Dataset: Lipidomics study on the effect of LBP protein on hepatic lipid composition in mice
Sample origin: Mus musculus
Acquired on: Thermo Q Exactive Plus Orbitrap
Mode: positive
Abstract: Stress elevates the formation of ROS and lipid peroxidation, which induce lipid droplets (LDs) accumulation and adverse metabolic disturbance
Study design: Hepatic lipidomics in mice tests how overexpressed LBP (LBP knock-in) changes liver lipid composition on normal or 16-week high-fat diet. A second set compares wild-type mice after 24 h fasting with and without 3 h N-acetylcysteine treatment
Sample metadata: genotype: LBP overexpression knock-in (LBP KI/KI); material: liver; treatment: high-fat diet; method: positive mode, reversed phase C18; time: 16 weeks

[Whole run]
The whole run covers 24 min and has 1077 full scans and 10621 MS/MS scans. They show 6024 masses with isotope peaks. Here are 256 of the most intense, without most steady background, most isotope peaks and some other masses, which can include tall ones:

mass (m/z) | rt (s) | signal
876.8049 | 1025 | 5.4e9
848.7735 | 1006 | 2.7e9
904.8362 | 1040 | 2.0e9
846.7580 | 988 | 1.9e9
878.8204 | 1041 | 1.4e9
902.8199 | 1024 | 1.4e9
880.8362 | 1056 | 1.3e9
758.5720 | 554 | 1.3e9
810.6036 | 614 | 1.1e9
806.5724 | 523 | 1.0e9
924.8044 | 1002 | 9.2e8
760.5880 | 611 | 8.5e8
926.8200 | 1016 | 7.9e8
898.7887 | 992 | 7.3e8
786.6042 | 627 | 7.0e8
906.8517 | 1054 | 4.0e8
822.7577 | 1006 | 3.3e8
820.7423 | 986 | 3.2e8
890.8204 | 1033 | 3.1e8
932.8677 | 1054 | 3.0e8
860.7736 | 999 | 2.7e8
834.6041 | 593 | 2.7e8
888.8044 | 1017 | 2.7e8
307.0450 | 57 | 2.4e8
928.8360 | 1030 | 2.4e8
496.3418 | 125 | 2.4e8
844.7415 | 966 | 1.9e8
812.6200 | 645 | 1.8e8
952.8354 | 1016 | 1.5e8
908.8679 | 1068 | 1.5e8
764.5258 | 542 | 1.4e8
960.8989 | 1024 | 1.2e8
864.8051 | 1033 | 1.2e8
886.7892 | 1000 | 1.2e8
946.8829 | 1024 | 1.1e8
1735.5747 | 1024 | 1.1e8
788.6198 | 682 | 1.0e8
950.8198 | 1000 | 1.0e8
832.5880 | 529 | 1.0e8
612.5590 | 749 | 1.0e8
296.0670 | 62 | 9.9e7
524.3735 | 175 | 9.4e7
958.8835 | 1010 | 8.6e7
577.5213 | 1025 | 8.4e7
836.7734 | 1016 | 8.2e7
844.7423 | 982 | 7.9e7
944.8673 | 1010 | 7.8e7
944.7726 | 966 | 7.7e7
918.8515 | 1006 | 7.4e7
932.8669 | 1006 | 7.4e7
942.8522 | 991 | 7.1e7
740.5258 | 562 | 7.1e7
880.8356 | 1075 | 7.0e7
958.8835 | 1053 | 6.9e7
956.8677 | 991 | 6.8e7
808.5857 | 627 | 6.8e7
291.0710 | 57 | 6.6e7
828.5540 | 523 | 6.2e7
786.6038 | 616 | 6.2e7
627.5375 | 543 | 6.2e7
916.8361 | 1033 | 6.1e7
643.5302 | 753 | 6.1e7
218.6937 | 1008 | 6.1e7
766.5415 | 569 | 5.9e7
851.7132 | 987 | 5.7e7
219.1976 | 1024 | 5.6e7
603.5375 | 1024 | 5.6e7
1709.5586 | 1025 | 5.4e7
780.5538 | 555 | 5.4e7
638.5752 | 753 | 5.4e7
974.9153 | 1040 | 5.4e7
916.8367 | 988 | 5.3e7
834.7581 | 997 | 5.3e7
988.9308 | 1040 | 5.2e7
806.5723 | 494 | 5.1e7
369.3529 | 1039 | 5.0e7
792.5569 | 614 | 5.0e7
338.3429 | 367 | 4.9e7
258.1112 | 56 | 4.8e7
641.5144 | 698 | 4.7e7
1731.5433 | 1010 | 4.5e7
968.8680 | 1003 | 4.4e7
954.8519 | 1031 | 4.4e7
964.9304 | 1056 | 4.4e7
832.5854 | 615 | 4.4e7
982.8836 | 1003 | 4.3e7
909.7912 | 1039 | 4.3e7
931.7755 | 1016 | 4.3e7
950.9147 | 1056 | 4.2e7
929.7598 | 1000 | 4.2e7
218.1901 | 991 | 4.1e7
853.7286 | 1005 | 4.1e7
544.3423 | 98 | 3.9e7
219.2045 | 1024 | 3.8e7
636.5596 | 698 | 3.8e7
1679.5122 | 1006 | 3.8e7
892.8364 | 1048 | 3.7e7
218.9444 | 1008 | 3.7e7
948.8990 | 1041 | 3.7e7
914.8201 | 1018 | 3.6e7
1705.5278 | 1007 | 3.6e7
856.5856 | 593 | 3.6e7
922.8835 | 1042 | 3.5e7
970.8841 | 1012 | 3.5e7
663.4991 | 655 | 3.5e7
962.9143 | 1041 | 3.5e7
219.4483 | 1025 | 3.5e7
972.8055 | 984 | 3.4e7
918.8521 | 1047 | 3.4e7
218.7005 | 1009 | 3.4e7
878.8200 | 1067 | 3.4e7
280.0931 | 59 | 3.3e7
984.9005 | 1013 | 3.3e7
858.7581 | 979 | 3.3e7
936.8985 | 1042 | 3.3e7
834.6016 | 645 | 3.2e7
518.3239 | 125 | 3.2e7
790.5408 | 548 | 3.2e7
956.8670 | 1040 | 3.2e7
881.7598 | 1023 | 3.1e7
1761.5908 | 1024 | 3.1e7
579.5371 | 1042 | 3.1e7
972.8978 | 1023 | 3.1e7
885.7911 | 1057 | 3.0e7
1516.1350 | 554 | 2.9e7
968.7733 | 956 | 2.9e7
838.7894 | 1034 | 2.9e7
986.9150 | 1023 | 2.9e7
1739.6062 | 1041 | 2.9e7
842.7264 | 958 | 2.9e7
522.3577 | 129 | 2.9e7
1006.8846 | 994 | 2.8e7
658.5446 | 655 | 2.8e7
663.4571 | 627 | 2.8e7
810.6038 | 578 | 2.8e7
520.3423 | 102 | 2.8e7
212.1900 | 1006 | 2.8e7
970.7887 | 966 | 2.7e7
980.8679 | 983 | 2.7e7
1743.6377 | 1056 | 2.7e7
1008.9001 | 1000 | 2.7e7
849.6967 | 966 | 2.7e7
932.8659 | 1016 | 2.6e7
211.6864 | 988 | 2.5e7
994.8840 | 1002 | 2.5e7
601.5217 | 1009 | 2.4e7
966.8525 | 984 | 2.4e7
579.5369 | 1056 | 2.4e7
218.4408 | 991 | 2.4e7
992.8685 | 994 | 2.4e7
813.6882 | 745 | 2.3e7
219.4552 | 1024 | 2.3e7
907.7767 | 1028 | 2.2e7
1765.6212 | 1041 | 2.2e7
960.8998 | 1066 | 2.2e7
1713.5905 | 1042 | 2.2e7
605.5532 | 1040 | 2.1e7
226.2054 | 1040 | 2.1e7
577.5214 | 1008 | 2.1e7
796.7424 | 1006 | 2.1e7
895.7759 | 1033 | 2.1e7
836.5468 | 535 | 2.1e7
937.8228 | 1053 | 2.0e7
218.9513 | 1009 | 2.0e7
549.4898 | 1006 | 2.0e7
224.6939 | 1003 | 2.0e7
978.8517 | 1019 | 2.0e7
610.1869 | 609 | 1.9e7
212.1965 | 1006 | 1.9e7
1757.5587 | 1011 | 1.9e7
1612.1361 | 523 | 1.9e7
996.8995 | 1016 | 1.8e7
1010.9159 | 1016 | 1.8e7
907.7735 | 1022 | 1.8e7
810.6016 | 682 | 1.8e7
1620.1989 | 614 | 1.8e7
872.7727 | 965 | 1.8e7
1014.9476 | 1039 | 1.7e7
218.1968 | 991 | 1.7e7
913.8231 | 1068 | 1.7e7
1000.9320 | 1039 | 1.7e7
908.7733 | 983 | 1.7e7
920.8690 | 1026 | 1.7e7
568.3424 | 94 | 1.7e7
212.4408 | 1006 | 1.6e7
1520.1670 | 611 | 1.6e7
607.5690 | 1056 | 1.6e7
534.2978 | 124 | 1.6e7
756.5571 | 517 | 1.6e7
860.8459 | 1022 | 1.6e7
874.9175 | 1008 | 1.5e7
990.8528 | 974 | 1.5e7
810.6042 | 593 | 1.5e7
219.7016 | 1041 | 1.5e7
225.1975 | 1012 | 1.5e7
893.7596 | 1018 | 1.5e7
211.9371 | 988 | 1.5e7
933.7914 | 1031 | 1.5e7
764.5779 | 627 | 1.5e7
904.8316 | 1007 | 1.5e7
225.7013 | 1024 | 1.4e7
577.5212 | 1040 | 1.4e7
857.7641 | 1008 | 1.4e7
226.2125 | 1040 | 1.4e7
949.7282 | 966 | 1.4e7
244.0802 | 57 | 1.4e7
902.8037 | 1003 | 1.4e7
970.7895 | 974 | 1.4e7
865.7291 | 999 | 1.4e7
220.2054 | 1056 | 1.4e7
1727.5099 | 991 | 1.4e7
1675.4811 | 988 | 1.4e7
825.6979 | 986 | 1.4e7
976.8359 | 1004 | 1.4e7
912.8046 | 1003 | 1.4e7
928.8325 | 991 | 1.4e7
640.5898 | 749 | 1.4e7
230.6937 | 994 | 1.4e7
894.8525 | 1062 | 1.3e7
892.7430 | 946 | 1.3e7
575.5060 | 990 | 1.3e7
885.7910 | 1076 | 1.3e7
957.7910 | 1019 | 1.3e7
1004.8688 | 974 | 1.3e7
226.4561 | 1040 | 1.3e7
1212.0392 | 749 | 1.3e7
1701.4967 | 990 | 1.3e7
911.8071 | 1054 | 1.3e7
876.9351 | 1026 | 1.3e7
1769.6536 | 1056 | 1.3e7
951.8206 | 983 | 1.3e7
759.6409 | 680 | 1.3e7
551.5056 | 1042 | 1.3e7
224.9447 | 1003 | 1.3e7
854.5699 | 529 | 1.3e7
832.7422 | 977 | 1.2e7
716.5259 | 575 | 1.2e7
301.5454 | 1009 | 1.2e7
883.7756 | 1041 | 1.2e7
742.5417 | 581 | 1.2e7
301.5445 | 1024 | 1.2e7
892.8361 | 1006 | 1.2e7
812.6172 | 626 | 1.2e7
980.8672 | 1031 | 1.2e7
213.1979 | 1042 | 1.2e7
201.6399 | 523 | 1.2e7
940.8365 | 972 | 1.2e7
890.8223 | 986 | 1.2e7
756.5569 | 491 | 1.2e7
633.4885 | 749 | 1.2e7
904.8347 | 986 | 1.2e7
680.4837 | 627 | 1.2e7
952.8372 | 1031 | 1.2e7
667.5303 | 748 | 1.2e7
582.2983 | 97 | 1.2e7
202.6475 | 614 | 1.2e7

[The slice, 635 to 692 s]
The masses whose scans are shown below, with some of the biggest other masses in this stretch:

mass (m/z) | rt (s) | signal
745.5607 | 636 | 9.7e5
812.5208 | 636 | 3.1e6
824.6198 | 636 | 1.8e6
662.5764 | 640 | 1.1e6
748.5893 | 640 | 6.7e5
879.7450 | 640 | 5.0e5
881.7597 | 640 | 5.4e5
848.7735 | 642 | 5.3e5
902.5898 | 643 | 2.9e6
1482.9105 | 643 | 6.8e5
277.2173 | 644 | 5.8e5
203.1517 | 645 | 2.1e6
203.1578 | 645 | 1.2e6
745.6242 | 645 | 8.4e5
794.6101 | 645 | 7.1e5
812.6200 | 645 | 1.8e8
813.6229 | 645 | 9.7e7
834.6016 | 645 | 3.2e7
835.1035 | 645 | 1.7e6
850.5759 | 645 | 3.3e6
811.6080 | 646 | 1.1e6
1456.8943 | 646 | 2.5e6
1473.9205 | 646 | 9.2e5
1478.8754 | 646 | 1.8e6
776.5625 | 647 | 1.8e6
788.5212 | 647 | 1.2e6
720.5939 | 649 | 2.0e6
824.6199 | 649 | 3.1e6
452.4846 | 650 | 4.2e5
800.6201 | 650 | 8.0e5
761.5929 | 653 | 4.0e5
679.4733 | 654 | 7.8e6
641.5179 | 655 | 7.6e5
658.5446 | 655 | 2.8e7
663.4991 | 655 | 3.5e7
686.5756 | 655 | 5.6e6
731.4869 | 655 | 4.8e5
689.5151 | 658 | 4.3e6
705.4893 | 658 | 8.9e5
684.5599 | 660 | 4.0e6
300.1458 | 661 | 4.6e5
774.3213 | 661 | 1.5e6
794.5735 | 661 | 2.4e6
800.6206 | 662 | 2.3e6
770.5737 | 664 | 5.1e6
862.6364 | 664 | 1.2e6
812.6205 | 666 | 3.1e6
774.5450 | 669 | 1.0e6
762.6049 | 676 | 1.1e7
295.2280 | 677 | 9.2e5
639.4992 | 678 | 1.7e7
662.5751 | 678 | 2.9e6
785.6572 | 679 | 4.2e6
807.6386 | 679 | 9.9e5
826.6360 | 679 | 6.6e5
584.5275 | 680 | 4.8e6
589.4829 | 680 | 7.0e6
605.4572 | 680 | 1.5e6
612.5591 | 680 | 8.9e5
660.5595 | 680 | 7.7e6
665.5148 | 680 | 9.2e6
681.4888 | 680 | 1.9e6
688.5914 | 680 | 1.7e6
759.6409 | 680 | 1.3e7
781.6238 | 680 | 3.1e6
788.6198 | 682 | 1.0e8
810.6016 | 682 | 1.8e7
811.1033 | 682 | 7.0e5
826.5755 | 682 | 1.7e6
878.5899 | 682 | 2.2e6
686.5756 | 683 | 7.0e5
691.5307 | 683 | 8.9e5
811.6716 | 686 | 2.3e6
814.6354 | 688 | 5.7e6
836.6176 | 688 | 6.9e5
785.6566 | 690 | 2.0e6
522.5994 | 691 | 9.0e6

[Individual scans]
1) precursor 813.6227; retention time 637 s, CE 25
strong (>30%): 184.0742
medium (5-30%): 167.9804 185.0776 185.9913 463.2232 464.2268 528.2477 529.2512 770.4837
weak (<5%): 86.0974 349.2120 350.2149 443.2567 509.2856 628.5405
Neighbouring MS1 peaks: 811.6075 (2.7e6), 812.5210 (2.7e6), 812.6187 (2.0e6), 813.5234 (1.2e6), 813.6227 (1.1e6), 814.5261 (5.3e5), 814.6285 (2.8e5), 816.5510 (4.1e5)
Likely the lipid PC 38:3 (C46H86NO8P, [M+H]+). What was isolated is the M+1 isotope of that ion. Confidence 0.88. The spectrum may be mixed.

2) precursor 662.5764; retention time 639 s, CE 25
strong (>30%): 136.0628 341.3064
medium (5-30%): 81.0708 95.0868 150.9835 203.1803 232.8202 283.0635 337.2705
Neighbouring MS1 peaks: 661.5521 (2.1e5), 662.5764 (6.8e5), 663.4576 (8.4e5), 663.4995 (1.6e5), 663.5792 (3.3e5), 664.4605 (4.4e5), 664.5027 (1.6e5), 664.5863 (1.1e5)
Ion formula C41H76NO5+; adduct and structure open. A better scan would help confirm this.

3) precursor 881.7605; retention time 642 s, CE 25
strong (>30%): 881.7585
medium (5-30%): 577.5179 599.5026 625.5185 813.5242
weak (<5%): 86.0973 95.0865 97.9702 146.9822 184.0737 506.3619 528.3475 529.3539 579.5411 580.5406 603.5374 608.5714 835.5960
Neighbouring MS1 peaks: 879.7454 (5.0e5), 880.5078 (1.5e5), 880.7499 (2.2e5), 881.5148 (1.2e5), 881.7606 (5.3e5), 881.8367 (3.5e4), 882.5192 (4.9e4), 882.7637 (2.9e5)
Low-mass fragments fit 95.0865 C7H11+, 86.0973 C5H12N+.

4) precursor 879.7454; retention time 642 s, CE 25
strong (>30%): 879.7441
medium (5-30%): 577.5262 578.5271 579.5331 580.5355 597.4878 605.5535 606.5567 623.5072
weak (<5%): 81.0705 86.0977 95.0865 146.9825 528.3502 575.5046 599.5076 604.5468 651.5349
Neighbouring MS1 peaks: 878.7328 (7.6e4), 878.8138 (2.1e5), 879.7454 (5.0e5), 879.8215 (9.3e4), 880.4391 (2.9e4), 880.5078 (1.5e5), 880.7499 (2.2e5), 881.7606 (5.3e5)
Low-mass fragments fit 95.0865 C7H11+, 86.0977 C5H12N+, 81.0705 C6H9+.

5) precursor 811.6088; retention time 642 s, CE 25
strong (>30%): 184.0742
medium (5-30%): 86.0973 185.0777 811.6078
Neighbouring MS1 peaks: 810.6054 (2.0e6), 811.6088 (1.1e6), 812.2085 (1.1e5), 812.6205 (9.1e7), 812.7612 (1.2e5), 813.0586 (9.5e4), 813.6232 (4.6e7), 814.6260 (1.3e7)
[M+H]+ of PC 38:4, C46H84NO8P. What was isolated is the M+1 isotope of that ion. Confidence 0.93.

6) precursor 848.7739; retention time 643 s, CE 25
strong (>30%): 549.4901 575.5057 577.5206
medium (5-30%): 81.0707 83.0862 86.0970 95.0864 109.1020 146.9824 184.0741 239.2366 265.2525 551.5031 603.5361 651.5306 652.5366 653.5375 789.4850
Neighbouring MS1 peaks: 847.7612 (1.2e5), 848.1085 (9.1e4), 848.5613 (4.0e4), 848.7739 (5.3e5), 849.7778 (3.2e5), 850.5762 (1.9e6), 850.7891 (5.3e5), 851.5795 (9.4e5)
Ion formula C53H102NO6+; adduct and structure open.

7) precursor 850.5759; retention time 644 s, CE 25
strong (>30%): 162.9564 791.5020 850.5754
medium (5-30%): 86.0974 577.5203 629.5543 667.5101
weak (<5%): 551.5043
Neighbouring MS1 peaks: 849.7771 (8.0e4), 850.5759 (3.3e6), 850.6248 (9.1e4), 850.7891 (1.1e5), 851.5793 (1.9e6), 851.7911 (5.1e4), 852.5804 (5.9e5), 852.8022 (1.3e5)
Ion formula C46H86KNO8P+; adduct and structure open. Confidence 0.94. Likely class: Glycerophospholipids. Another ion of the same compound would help confirm this.
Peaks: 86.0974 = C5H12N+; 162.9564 = C2H5KO4P+; 629.5543 = C41H73O4+; 850.5754 = C46H86KNO8P+ (precursor)

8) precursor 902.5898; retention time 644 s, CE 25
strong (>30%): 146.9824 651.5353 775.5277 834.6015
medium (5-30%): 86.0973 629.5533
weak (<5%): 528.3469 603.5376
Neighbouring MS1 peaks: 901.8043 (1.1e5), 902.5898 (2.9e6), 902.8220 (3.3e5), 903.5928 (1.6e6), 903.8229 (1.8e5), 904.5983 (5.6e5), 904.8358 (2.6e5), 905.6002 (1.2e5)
Ion formula C49H86NNaO10P+; adduct and structure open. Another ion of the same compound would help confirm this.

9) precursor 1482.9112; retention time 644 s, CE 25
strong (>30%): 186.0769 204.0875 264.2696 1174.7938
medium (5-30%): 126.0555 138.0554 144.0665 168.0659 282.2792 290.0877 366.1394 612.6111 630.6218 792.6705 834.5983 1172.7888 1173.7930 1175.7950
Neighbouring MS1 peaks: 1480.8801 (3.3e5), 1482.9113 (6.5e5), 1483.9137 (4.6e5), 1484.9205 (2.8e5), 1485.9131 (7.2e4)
C73H132N3O27+; most likely C73H131N3O27 as [M+H]+. No structure assigned. Confidence 0.72.
Ranked candidates for C73H131N3O27 [M+H]+: CCCCCCCCC=CCCCCCCCCCCCCCC(=O)NC(COC1OC(CO)C(OC2OC(CO)C(OC3OC(CO)C(O)C(O)C3NC(C)=O)C(OC3(C(=O)O)CC(O)C(NC(=O)CO)C(C(O)C(O)CO)O3)C2O)C(O)C1O)C(O)C=CCCCCCCCCCCCCC 10%; not listed 90%
Peaks: 126.0555 = C6H8NO2+; 138.0554 = C7H8NO2+; 144.0665 = C6H10NO3+; 186.0769 = C8H12NO4+; 204.0875 = C8H14NO5+; 1172.7888 = C61H110N3O18+; 1174.7938 = C62H112NO19+

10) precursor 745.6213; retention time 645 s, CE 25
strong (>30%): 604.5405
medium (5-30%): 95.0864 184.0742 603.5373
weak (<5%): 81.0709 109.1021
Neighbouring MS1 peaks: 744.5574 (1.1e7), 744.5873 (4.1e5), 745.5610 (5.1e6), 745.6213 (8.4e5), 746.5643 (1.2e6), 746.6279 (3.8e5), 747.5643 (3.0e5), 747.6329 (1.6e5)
Ion formula probably C42H86N2O6P+. Confidence 0.66. The spectrum may be mixed.
Peaks: 81.0709 = C6H9+; 95.0864 = C7H11+; 184.0742 = C5H15NO4P+

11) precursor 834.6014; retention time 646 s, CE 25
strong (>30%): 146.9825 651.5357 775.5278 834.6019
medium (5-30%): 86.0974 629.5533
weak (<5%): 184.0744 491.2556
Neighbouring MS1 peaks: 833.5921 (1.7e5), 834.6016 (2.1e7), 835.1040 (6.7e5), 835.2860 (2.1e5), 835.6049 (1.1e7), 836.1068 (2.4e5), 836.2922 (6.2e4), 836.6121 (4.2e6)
Appears at about the same time as scan 7, and together they fit one molecule, C46H86NO8P, as [M+K]+ there and [M+Na]+ here. So this ion is probably C46H86NNaO8P+.
Peaks: 86.0974 = C5H12N+; 146.9825 = C2H5NaO4P+; 491.2556 = C25H41NaO6P+; 834.6019 = C46H86NNaO8P+ (precursor)

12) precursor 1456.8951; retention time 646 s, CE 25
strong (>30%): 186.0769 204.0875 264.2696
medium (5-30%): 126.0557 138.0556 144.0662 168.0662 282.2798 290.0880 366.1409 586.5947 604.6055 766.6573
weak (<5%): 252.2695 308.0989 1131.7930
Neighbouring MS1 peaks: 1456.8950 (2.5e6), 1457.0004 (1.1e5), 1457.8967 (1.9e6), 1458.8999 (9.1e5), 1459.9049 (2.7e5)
C71H130N3O27+; most likely C71H129N3O27 as [M+H]+. No structure assigned. Confidence 0.88.
Ranked candidates for C71H129N3O27 [M+H]+: CCCCCCCCCCCCCC=CC(O)C(COC1OC(CO)C(OC2OC(CO)C(OC3OC(CO)C(O)C(O)C3NC(C)=O)C(OC3(C(=O)O)CC(O)C(NC(=O)CO)C(C(O)C(O)CO)O3)C2O)C(O)C1O)NC(=O)CCCCCCCCCCCCCCCCCCCCC 46%; not listed 54%
Peaks: 126.0557 = C6H8NO2+; 138.0556 = C7H8NO2+; 144.0662 = C6H10NO3+; 168.0662 = C8H10NO3+; 186.0769 = C8H12NO4+; 204.0875 = C8H14NO5+

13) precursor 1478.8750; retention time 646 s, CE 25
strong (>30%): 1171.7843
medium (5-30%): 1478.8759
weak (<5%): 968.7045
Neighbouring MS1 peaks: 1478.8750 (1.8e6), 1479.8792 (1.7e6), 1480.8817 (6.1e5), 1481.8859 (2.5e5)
Appears at about the same time as scan 12, and together they fit one molecule, C71H129N3O27, as [M+H]+ there and [M+Na]+ here. So this ion is probably C71H129N3NaO27+.
Ranked candidates for C71H129N3O27 [M+Na]+: CCCCCCCCCCCCCC=CC(O)C(COC1OC(CO)C(OC2OC(CO)C(OC3OC(CO)C(O)C(O)C3NC(C)=O)C(OC3(C(=O)O)CC(O)C(NC(=O)CO)C(C(O)C(O)CO)O3)C2O)C(O)C1O)NC(=O)CCCCCCCCCCCCCCCCCCCCC 46%; not listed 54%

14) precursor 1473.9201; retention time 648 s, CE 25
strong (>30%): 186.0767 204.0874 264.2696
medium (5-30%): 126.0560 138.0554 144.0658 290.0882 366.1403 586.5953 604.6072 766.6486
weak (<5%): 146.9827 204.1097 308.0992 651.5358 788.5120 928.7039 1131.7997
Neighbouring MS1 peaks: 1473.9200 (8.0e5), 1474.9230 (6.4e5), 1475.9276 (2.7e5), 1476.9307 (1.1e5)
Appears at about the same time as scan 12, and the two masses fit one molecule, C71H129N3O27, as [M+H]+ there and [M+NH4]+ here. So this ion is probably C71H133N4O27+.
Peaks: 126.0560 = C6H8NO2+; 138.0554 = C7H8NO2+; 186.0767 = C8H12NO4+; 204.0874 = C8H14NO5+; 290.0882 = C9H14N4O7+•

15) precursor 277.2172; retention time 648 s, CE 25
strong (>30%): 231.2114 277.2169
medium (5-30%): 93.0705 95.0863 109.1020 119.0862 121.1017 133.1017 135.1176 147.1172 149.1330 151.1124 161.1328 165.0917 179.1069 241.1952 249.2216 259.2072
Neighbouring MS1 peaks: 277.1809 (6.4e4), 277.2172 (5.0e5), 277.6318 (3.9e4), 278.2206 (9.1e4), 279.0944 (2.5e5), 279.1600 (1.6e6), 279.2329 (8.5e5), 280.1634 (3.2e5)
Precursor loses H2O to 259.2072, CH2O2 to 231.2114. Low-mass fragments fit 135.1176 C10H15+, 133.1017 C10H13+, 119.0862 C9H11+, 109.1020 C8H13+, 95.0863 C7H11+, 93.0705 C7H9+.

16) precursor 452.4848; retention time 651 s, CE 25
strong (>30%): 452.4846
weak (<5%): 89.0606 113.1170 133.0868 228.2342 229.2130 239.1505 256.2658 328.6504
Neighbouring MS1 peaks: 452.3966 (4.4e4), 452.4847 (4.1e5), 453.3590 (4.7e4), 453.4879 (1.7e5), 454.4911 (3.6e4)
Ion formula probably C30H62NO+.

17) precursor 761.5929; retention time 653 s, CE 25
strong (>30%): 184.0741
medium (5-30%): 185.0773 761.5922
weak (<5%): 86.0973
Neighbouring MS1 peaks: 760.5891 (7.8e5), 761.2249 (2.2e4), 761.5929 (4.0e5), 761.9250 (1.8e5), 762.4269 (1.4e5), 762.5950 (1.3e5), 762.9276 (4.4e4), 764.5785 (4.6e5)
Likely the lipid PC 34:1 (C42H82NO8P, [M+H]+). What was isolated is the M+1 isotope of that ion. Confidence 0.87.

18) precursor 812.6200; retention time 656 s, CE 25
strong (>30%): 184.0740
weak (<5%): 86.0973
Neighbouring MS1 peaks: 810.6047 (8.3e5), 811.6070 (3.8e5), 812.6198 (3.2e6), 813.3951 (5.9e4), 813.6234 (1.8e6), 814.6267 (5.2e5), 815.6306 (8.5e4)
This mass peaks at the same time as that of scan 7, and the two masses fit one molecule, C46H86NO8P, as [M+K]+ there and [M+H]+ here. [M+H]+ of PC 38:3, C46H86NO8P. Confidence 0.97.
Peaks: 86.0973 = C5H12N+; 184.0740 = C5H15NO4P+

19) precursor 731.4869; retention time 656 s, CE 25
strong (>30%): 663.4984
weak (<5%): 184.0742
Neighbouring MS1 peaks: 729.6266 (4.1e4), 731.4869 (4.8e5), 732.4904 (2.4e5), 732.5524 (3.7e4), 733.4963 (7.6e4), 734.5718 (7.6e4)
Candidate ion formulas, none certain: C41H67N2O9+, score 0.17.

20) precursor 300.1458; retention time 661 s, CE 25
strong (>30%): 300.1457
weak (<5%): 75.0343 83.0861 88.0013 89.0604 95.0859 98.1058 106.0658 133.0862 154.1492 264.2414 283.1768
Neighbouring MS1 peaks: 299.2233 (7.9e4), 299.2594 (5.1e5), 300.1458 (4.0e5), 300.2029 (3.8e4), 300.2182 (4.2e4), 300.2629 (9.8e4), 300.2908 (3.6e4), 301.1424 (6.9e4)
Ion formula probably C14H22NO6+. The call may need more than this one scan. Confidence 0.74.
Peaks: 83.0861 = C6H11+; 89.0604 = C4H9O2+; 95.0859 = C7H11+; 106.0658 = C7H8N+; 133.0862 = C6H13O3+; 300.1457 = C14H22NO6+ (precursor)

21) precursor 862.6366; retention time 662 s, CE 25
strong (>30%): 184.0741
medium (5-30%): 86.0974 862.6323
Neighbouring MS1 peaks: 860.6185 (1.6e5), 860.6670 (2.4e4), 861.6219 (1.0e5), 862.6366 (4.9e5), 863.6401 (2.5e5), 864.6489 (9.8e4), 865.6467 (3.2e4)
Lipid: PC 42:6 (C50H88NO8P, [M+H]+). Sum composition; the individual chains are not resolved.
Peaks: 86.0974 = C5H12N+; 184.0741 = C5H15NO4P+; 862.6323 = C50H89NO8P+ (precursor)

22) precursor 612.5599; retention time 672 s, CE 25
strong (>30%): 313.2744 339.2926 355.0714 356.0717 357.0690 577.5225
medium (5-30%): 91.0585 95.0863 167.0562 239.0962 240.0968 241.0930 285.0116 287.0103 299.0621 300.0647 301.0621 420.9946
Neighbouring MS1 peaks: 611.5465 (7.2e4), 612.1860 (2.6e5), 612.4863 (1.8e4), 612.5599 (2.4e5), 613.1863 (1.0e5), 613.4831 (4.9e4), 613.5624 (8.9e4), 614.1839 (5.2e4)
Ion formula C37H74NO5+; adduct and structure open. Some main peaks are unassigned, so the spectrum may be mixed. The spectrum may be mixed.

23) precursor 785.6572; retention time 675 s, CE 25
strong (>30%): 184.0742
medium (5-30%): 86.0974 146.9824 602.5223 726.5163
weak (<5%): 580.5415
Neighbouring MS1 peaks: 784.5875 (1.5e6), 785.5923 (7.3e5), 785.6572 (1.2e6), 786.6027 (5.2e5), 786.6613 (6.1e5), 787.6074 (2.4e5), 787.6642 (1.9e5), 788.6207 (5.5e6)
[M+H]+ of SM 40:2;O2, C45H89N2O6P. Confidence 0.96.
Peaks: 86.0974 = C5H12N+; 184.0742 = C5H15NO4P+

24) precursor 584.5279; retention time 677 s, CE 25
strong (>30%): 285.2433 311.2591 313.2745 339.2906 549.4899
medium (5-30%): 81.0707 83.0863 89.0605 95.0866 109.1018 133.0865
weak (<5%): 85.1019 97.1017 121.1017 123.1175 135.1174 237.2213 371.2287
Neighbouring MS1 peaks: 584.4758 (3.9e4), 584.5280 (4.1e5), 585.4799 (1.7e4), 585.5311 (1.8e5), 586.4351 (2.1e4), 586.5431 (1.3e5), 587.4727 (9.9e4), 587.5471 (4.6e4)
[M+NH4]+ of DG 32:1, C35H66O5 (rule-based lipid annotation).
Peaks: 81.0707 = C6H9+; 83.0863 = C6H11+; 85.1019 = C6H13+; 95.0866 = C7H11+; 97.1017 = C7H13+; 109.1018 = C8H13+; 123.1175 = C9H15+

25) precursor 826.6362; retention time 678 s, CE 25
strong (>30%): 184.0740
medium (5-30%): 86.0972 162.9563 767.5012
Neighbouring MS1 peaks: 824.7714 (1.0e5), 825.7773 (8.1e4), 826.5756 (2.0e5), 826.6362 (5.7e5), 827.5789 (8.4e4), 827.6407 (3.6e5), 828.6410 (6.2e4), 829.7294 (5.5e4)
Ion formula C47H89NO8P+; adduct and structure open. Confidence 0.91.
Peaks: 86.0972 = C5H12N+; 184.0740 = C5H15NO4P+

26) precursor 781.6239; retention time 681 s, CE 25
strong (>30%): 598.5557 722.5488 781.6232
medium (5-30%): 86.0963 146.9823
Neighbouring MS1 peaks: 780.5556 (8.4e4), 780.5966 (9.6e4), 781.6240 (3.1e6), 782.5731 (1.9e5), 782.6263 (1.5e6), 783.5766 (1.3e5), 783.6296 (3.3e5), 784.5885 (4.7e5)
Ion formula C43H87N2NaO6P+; adduct and structure open.

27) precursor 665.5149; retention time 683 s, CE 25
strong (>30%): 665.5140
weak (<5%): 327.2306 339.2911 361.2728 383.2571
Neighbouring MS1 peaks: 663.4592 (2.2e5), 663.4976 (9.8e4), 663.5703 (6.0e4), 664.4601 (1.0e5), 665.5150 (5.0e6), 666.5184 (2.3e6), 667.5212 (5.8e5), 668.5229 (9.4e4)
Ion formula C41H70NaO5+; adduct and structure open.

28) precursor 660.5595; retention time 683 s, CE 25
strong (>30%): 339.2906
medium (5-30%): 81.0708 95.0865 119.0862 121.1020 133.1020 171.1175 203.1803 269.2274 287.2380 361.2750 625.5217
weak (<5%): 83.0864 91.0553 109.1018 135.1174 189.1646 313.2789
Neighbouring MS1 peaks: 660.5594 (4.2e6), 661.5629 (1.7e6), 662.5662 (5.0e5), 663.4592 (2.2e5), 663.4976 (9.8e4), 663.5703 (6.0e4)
Elutes with scan 27, and the two masses fit one molecule, C41H70O5, as [M+Na]+ there and [M+NH4]+ here. [M+NH4]+ of DG 18:1_20:4, C41H70O5 (rule-based lipid annotation).
Peaks: 81.0708 = C6H9+; 83.0864 = C6H11+; 91.0553 = C7H7+; 95.0865 = C7H11+; 109.1018 = C8H13+; 119.0862 = C9H11+; 133.1020 = C10H13+; 135.1174 = C10H15+; 171.1175 = C13H15+; 189.1646 = C14H21+; 203.1803 = C15H23+

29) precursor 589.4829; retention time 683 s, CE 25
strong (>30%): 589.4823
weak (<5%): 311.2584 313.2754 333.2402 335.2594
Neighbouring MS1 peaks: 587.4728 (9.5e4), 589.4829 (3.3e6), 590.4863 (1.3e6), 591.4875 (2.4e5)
Appears at about the same time as scan 24, and the two masses fit one molecule, C35H66O5, as [M+NH4]+ there and [M+Na]+ here. The ion is then C35H66NaO5+.
Peaks: 311.2584 = C17H36NaO3+; 313.2754 = C19H37O3+; 335.2594 = C19H36NaO3+; 589.4823 = C35H66NaO5+ (precursor)

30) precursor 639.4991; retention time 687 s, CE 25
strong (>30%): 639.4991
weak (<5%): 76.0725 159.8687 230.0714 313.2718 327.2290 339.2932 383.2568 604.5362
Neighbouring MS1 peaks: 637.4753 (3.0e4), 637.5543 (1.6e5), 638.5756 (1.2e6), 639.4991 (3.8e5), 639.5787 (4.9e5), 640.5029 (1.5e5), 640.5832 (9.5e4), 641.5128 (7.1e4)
Ion formula probably C39H68NaO5+. The spectrum may be mixed.

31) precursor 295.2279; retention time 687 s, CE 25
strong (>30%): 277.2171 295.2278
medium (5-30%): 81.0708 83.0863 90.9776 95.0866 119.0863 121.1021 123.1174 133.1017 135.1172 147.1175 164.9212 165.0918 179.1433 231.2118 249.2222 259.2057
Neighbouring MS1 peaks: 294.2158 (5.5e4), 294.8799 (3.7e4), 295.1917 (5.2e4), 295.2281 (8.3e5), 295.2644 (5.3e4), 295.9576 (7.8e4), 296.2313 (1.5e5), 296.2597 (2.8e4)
C18H31O3+; most likely C18H30O3 as [M+H]+. No structure assigned.

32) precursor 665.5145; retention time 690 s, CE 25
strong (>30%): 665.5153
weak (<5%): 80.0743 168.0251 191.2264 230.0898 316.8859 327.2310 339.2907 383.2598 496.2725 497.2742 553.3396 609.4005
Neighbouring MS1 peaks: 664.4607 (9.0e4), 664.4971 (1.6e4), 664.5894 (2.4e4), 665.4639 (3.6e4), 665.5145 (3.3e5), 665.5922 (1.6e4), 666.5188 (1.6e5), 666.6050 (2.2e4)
Comes out with scan 28, and the two masses fit one molecule, C41H70O5, as [M+NH4]+ there and [M+Na]+ here. The ion is then C41H70NaO5+.

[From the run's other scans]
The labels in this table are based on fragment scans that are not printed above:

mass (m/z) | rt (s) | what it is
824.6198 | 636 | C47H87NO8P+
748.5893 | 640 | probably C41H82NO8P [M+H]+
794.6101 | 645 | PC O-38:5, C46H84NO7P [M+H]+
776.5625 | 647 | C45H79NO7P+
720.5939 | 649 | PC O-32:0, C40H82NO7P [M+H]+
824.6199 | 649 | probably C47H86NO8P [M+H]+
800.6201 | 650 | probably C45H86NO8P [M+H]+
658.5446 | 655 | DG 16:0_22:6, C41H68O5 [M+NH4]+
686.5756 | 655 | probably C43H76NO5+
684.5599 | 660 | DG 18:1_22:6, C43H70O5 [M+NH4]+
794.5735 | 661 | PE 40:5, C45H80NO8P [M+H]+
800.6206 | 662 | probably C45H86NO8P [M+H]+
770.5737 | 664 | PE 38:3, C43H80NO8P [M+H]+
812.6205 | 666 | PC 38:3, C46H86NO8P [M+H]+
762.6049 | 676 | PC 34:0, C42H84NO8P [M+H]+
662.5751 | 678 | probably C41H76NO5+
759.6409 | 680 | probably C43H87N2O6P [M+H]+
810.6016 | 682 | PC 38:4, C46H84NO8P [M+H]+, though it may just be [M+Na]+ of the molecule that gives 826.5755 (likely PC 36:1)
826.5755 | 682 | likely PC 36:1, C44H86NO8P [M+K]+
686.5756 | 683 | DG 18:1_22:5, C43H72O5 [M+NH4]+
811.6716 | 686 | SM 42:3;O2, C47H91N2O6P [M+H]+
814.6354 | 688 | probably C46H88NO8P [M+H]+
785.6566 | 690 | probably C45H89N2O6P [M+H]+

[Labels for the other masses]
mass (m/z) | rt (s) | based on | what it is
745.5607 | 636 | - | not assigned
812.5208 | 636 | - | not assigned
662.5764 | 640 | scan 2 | probably C41H76NO5+
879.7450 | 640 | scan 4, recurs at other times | not assigned (perhaps background, or a peak's tail)
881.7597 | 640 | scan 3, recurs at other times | not assigned (perhaps background, or a peak's tail)
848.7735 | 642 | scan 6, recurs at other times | probably C53H102NO6+ (perhaps background, or a peak's tail)
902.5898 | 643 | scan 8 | probably C49H86NNaO10P+
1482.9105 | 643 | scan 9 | probably C73H131N3O27 [M+H]+
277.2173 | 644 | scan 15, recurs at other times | not assigned (perhaps background, or a peak's tail)
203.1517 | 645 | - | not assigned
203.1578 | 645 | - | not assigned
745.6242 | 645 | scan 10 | tentatively C42H86N2O6P+ (the spectrum may be mixed)
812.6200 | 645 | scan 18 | PC 38:3, C46H86NO8P [M+H]+
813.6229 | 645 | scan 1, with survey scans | probably an isotope peak of 812.6200
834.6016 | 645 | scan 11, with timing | probably [M+Na]+ of the molecule that gives 812.6200 (PC 38:3)
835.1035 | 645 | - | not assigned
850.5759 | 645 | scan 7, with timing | probably [M+K]+ of the molecule that gives 812.6200 (PC 38:3)
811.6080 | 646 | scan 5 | perhaps an isotope peak of C46H85NO8P+
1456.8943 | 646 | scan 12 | probably C71H129N3O27 [M+H]+
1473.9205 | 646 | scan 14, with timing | probably [M+NH4]+ of the molecule that gives 1456.8943 (C71H129N3O27)
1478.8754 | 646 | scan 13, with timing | probably [M+Na]+ of the molecule that gives 1456.8943 (C71H129N3O27)
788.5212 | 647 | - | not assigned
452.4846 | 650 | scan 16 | tentatively C30H62NO+
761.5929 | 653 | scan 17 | perhaps an isotope peak of C42H83NO8P+
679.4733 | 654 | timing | probably [M+K]+ of the molecule that gives 658.5446 (DG 16:0_22:6)
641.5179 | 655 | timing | probably [M+H]+ of the molecule that gives 658.5446 (DG 16:0_22:6)
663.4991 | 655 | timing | probably [M+Na]+ of the molecule that gives 658.5446 (DG 16:0_22:6)
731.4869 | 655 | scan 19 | not assigned
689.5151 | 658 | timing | probably [M+Na]+ of the molecule that gives 684.5599 (DG 18:1_22:6)
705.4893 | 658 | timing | probably [M+K]+ of the molecule that gives 684.5599 (DG 18:1_22:6)
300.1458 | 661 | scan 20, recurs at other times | tentatively C14H22NO6+ (perhaps background, or a peak's tail)
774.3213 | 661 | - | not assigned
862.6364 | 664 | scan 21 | PC 42:6, C50H88NO8P [M+H]+
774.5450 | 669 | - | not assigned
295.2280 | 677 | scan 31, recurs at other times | probably C18H30O3 [M+H]+ (perhaps background, or a peak's tail)
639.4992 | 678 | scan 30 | tentatively C39H68NaO5+ (the spectrum may be mixed)
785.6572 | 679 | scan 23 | SM 40:2;O2, C45H89N2O6P [M+H]+
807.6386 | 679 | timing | probably [M+Na]+ of the molecule that gives 785.6572 (SM 40:2;O2)
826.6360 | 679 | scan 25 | C47H89NO8P+
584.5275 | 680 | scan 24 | DG 32:1, C35H66O5 [M+NH4]+
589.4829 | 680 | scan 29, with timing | probably [M+Na]+ of the molecule that gives 584.5275 (DG 32:1)
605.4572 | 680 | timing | probably [M+K]+ of the molecule that gives 584.5275 (DG 32:1)
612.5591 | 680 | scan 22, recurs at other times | probably C37H74NO5+ (the spectrum may be mixed) (perhaps background, or a peak's tail)
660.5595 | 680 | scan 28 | DG 18:1_20:4, C41H70O5 [M+NH4]+
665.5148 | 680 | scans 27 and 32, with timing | probably [M+Na]+ of the molecule that gives 660.5595 (DG 18:1_20:4)
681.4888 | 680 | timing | probably [M+K]+ of the molecule that gives 660.5595 (DG 18:1_20:4)
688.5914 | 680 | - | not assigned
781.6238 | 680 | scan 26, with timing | probably [M+Na]+ of the molecule that gives 759.6409 (C43H87N2O6P)
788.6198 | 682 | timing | probably [M+H]+ of the molecule that gives 826.5755 (likely PC 36:1)
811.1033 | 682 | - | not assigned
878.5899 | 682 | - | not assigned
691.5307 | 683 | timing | probably [M+Na]+ of the molecule that gives 686.5756 (DG 18:1_22:5)
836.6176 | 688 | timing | probably [M+Na]+ of the molecule that gives 814.6354 (C46H88NO8P)
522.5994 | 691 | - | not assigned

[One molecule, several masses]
- At 645 s, 3 masses probably come from one molecule, PC 38:3 (C46H86NO8P): 812.6200 [M+H]+, 834.6016 [M+Na]+ and 850.5759 [M+K]+.
- At 646 s, 3 masses probably come from one molecule, C71H129N3O27: 1456.8943 [M+H]+, 1478.8754 [M+Na]+ and 1473.9205 [M+NH4]+.
- At 655 s, 4 masses probably come from one molecule, DG 16:0_22:6 (C41H68O5): 658.5446 [M+NH4]+, 641.5179 [M+H]+, 663.4991 [M+Na]+ and 679.4733 [M+K]+.
- At 660 s, 3 masses probably come from one molecule, DG 18:1_22:6 (C43H70O5): 684.5599 [M+NH4]+, 689.5151 [M+Na]+ and 705.4893 [M+K]+.
- At 679 s, 2 masses probably come from one molecule, SM 40:2;O2 (C45H89N2O6P): 785.6572 [M+H]+ and 807.6386 [M+Na]+.
- At 680 s, 3 masses probably come from one molecule, DG 18:1_20:4 (C41H70O5): 660.5595 [M+NH4]+, 665.5148 [M+Na]+ and 681.4888 [M+K]+.
- At 680 s, 3 masses probably come from one molecule, DG 32:1 (C35H66O5): 584.5275 [M+NH4]+, 589.4829 [M+Na]+ and 605.4572 [M+K]+.
- At 680 s, 2 masses probably come from one molecule, C43H87N2O6P: 759.6409 [M+H]+ and 781.6238 [M+Na]+.
- At 682 s, 2 masses probably come from one molecule, likely PC 36:1 (C44H86NO8P): 826.5755 [M+K]+ and 788.6198 [M+H]+.
- At 683 s, 2 masses probably come from one molecule, DG 18:1_22:5 (C43H72O5): 686.5756 [M+NH4]+ and 691.5307 [M+Na]+.
- At 688 s, 2 masses probably come from one molecule, C46H88NO8P: 814.6354 [M+H]+ and 836.6176 [M+Na]+.